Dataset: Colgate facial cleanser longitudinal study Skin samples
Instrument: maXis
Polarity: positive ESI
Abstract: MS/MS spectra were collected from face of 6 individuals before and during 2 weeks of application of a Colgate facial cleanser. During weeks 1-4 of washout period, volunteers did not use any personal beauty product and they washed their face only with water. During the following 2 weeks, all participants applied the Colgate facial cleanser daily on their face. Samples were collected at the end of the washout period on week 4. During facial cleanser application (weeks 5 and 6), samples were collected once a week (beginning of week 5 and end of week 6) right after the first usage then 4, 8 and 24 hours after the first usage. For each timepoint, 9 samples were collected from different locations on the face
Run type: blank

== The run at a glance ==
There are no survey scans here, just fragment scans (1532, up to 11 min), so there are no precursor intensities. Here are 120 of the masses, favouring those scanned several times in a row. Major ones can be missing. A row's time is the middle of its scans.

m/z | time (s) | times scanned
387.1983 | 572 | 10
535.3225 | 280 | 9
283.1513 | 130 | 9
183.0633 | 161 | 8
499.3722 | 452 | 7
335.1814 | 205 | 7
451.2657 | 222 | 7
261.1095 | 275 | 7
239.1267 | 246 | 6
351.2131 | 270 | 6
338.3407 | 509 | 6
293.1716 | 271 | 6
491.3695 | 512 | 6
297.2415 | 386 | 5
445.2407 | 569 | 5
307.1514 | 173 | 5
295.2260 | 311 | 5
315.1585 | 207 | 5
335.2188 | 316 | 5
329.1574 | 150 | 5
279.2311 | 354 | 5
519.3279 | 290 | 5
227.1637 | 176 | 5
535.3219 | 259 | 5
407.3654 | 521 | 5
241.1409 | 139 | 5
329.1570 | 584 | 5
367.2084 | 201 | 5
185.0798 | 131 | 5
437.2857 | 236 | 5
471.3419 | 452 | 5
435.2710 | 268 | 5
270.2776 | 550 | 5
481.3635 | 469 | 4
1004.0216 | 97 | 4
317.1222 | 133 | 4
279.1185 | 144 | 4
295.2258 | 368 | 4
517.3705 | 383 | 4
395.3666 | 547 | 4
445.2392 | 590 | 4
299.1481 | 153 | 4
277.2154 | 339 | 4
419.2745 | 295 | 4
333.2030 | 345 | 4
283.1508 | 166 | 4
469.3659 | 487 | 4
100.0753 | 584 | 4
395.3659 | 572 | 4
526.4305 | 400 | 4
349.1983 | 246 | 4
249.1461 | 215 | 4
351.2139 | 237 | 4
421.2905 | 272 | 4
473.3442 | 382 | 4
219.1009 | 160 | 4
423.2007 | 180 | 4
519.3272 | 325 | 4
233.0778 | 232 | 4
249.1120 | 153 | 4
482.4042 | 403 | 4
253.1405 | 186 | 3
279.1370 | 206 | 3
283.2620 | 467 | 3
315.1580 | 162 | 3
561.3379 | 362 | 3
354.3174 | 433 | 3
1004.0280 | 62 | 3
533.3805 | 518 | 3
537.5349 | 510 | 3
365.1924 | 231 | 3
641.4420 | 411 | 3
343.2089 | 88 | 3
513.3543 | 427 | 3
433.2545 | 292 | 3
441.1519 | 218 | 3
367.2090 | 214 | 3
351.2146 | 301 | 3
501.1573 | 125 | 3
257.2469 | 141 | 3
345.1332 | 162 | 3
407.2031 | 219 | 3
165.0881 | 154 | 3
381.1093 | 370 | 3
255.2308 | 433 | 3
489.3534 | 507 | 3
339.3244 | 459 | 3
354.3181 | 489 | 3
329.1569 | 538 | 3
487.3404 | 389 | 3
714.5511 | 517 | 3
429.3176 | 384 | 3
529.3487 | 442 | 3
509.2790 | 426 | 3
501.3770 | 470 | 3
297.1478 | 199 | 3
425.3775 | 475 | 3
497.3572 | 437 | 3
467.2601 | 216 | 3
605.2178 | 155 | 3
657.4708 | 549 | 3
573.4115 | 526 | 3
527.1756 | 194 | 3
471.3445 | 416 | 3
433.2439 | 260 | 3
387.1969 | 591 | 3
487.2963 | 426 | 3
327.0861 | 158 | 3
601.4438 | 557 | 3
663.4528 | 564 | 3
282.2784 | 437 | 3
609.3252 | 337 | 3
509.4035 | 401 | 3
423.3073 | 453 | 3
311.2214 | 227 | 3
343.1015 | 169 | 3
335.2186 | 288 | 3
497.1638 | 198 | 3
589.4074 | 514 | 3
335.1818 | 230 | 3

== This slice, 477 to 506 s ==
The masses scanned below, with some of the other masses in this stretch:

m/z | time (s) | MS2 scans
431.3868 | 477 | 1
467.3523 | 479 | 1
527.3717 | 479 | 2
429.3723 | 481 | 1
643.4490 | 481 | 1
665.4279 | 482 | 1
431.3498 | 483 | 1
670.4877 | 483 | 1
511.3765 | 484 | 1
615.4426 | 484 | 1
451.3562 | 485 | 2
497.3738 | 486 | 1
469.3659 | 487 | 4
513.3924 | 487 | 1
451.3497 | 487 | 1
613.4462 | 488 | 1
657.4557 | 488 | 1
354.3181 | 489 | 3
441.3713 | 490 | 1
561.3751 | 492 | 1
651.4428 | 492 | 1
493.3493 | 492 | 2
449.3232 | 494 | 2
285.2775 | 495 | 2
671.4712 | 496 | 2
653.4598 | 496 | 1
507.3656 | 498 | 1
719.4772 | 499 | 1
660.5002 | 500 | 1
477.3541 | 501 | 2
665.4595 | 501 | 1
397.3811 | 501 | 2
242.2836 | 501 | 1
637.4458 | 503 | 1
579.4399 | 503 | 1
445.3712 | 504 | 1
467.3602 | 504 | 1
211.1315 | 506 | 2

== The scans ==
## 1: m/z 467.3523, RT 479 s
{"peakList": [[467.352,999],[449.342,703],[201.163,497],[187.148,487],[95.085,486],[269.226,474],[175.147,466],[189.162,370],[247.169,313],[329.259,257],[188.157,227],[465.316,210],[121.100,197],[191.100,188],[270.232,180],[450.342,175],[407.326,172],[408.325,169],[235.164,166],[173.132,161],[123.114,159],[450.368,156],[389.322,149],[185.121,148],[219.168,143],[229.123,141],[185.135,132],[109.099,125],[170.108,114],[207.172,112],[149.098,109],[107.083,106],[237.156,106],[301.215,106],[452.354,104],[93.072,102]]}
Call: Ion formula C31H47O3+; adduct and structure open. Confidence 0.97.
Peaks: 467.352: C31H47O3+ (precursor); 449.342: C31H45O2+ loss of H2O; 389.322: C29H41+ loss of C2H6O3; 301.215: C20H29O2+; 269.226: C20H29+; 247.169: C16H23O2+; 229.123: C15H17O2+; 201.163: C15H21+; 187.148: C14H19+; 175.147: C13H19+; 173.132: C13H17+; 121.100: C9H13+; 95.085: C7H11+

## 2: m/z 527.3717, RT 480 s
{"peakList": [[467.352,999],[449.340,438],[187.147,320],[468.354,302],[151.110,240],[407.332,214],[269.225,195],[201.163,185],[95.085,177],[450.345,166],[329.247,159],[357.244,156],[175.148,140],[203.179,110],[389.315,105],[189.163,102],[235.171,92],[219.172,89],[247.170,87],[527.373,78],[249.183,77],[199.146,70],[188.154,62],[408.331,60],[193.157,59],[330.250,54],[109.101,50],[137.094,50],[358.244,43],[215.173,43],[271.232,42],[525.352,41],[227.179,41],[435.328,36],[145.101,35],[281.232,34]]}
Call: Ion formula C33H51O5+; adduct and structure open. Confidence 0.99.
Peaks: 527.373: C33H51O5+ (precursor); 467.352: C31H47O3+ loss of C2H4O2; 449.340: C31H45O2+ loss of C2H6O3; 407.332: C29H43O+; 357.244: C23H33O3+; 329.247: C22H33O2+; 269.225: C20H29+; 249.183: C16H25O2+; 247.170: C16H23O2+; 235.171: C15H23O2+; 227.179: C17H23+; 219.172: C15H23O+; 203.179: C15H23+; 201.163: C15H21+; 193.157: C13H21O+; 189.163: C14H21+; 187.147: C14H19+; 175.148: C13H19+; 109.101: C8H13+; 95.085: C7H11+
Ranked candidates for C33H50O5 [M+H]+: COC(=O)C12CCC3(C)C(=CCC4C5(C)CCC(=O)C(C)(C)C5CCC43C)C1CC(C)(C)C(OC(C)=O)C2: 0.06; COC(=O)C12CCC(C)=C(C=CC34OC3(C)CCC3C(C)(C)C(OC(C)=O)CCC34C)C1CC(C)(C)CC2: 0.05; none of these: 0.89

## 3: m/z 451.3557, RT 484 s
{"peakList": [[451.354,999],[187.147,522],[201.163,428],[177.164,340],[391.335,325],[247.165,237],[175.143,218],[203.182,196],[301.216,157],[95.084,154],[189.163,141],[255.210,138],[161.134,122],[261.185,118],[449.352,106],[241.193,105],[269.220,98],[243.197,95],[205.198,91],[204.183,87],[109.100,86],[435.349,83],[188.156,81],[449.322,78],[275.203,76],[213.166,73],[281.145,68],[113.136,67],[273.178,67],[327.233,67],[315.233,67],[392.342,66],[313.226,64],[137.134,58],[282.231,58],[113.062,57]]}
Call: Ion formula C31H47O2+; adduct and structure open. Confidence 0.99.
Peaks: 391.335: C29H43+ loss of C2H4O2; 327.233: C22H31O2+; 315.233: C21H31O2+; 301.216: C20H29O2+; 261.185: C17H25O2+; 255.210: C19H27+; 241.193: C18H25+; 201.163: C15H21+; 189.163: C14H21+; 187.147: C14H19+; 177.164: C13H21+; 109.100: C8H13+; 95.084: C7H11+

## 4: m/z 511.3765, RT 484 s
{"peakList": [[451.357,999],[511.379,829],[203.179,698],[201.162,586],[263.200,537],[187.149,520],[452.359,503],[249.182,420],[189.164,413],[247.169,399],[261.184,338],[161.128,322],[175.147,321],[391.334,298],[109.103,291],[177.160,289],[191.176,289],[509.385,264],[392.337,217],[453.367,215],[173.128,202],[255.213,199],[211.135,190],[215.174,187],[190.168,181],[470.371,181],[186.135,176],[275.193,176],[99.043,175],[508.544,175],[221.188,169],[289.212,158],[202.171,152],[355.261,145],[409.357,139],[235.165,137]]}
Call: Ion formula C33H51O4+; adduct and structure open. Confidence 0.97.
Peaks: 511.379: C33H51O4+ (precursor); 451.357: C31H47O2+ loss of C2H4O2; 391.334: C29H43+; 355.261: C24H35O2+; 263.200: C17H27O2+; 261.184: C17H25O2+; 247.169: C16H23O2+; 221.188: C15H25O+; 203.179: C15H23+; 201.162: C15H21+; 189.164: C14H21+; 187.149: C14H19+; 175.147: C13H19+; 99.043: C5H7O2+

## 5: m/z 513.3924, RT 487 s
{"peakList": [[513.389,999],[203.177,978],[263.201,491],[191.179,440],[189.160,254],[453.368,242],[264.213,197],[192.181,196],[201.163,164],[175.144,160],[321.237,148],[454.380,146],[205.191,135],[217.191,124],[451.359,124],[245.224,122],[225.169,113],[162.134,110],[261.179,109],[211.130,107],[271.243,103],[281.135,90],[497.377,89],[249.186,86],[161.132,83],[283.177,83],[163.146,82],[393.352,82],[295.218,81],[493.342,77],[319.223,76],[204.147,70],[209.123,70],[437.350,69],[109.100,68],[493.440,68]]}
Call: Ion formula C33H53O4+; adduct and structure open. Confidence 0.96.
Peaks: 513.389: C33H53O4+ (precursor); 451.359: C31H47O2+ loss of C2H6O2; 393.352: C29H45+; 271.243: C20H31+; 263.201: C17H27O2+; 249.186: C16H25O2+; 203.177: C15H23+; 201.163: C15H21+; 191.179: C14H23+; 161.132: C12H17+

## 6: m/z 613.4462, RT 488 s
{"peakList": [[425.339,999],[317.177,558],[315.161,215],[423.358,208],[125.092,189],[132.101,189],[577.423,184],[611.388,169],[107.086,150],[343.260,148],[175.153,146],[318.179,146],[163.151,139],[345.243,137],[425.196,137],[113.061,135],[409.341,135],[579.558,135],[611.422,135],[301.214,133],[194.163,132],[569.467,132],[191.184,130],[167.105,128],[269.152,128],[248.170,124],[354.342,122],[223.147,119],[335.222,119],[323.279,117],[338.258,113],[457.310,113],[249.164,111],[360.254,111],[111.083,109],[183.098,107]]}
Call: Tentative composition C38H61O6+.

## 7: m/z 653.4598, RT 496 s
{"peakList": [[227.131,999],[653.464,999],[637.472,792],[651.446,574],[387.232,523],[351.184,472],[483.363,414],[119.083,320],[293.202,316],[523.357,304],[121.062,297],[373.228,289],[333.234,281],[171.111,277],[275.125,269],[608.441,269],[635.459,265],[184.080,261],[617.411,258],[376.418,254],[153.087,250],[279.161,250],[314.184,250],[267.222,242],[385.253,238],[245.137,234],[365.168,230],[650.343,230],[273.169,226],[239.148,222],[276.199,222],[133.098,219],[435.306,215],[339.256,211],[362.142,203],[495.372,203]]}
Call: Ion formula C37H65O9+; adduct and structure open. Another ion of the same compound would help confirm this. Much of the strong signal is not assigned to this ion.

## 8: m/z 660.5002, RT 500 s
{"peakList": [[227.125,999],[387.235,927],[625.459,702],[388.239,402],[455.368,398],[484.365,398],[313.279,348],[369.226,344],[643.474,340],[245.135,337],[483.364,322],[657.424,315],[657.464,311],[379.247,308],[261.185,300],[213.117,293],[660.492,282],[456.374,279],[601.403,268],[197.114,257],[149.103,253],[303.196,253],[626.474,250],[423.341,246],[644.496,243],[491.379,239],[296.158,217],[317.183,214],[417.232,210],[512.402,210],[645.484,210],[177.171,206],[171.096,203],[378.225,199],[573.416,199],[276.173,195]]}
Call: Tentative composition C36H70NO9+. This scan alone may not settle the call.

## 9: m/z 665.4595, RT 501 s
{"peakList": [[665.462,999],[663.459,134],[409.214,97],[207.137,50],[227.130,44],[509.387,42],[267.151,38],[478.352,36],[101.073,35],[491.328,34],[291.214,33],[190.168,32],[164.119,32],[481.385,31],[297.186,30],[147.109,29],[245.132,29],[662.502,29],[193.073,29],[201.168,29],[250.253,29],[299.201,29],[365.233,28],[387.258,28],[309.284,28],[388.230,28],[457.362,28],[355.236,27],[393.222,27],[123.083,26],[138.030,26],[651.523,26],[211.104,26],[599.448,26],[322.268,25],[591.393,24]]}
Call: Tentative composition C36H66NaO9+. Another ion of the same compound would help confirm this.

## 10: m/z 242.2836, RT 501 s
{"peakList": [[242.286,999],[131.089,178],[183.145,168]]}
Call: Ion formula C16H36N+; adduct and structure open. This scan alone may not settle the call.

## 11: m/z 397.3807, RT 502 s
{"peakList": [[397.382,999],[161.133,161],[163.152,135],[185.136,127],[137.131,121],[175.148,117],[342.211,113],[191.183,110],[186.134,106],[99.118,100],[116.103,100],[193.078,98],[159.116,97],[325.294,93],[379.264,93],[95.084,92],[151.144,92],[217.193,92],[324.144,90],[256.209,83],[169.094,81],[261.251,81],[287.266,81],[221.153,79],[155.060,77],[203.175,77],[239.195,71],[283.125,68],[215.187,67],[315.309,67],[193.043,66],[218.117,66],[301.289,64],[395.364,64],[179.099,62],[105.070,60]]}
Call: Ion formula C29H49+; adduct and structure open. This scan alone may not settle the call.

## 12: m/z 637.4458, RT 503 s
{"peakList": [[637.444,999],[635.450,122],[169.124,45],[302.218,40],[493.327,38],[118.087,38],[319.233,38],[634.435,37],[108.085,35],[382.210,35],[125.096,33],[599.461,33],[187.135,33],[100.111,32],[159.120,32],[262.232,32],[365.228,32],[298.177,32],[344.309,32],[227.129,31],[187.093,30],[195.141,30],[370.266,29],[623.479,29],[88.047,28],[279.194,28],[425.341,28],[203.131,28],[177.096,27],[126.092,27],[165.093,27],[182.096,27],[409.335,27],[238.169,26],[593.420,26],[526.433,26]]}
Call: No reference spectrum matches. No confident formula. Fragments with one fitting formula: 126.092 C7H12NO+, 118.087 C5H12NO2+, 100.111 C6H14N+.

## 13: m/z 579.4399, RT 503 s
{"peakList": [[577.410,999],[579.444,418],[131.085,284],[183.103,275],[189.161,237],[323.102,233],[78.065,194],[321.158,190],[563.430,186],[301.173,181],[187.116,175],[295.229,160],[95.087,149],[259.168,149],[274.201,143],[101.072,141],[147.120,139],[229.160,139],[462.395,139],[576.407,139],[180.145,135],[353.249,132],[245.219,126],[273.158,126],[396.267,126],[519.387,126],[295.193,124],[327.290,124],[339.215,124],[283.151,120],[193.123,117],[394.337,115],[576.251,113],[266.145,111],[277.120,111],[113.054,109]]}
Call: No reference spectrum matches. No confident formula. Fragments with one fitting formula: 131.085 C10H11+, 101.072 C4H9N2O+.

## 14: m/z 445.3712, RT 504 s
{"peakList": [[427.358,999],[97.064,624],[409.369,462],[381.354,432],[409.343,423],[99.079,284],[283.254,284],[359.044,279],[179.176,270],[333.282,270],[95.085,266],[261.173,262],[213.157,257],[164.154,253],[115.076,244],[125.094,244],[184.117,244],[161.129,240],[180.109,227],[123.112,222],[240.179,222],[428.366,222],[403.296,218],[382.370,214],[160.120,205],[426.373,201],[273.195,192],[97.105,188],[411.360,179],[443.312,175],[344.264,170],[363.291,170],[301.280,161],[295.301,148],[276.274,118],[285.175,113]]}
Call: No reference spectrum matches. Ranked ion formulas (unconfirmed): C26H53O3S+, score 0.36. Precursor loses CH2O2 + H2O to 381.354. Fragments with one fitting formula: 115.076 C6H11O2+, 95.085 C7H11+.

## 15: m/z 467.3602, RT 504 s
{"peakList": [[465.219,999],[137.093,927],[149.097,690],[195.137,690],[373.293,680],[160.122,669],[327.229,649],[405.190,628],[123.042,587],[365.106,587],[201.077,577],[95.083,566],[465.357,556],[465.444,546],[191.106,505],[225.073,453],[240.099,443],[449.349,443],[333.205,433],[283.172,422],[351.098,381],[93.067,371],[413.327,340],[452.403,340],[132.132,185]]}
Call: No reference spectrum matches. No confident formula. Precursor loses H2O to 449.349, 3 H2O to 413.327. Fragments with one fitting formula: 149.097 C10H13O+.

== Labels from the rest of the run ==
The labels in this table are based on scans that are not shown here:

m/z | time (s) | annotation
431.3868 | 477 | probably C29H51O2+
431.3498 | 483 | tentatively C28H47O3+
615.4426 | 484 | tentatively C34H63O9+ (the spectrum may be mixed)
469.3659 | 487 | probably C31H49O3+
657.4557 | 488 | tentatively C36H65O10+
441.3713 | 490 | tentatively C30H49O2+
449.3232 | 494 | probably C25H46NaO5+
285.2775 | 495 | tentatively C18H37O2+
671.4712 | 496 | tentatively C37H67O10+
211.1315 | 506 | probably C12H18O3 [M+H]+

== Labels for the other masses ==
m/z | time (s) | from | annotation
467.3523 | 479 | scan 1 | C31H47O3+
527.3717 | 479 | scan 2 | C33H51O5+
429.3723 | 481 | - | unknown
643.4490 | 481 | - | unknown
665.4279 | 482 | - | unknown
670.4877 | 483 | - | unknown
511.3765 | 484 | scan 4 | C33H51O4+
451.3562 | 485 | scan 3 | C31H47O2+
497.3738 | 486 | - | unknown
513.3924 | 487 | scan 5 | C33H53O4+
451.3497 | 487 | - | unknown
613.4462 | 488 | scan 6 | tentatively C38H61O6+
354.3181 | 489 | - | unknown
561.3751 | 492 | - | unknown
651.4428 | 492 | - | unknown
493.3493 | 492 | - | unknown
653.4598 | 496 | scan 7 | probably C37H65O9+ (the spectrum may be mixed)
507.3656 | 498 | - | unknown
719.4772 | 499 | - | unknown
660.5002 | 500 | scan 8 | tentatively C36H70NO9+
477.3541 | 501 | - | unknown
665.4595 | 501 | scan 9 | tentatively C36H66NaO9+
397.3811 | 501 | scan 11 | probably C29H49+
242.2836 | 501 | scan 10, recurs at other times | probably C16H36N+ (perhaps background, or a peak's tail)
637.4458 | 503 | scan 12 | unknown
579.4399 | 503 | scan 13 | unknown
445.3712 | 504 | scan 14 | unknown
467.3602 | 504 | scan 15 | unknown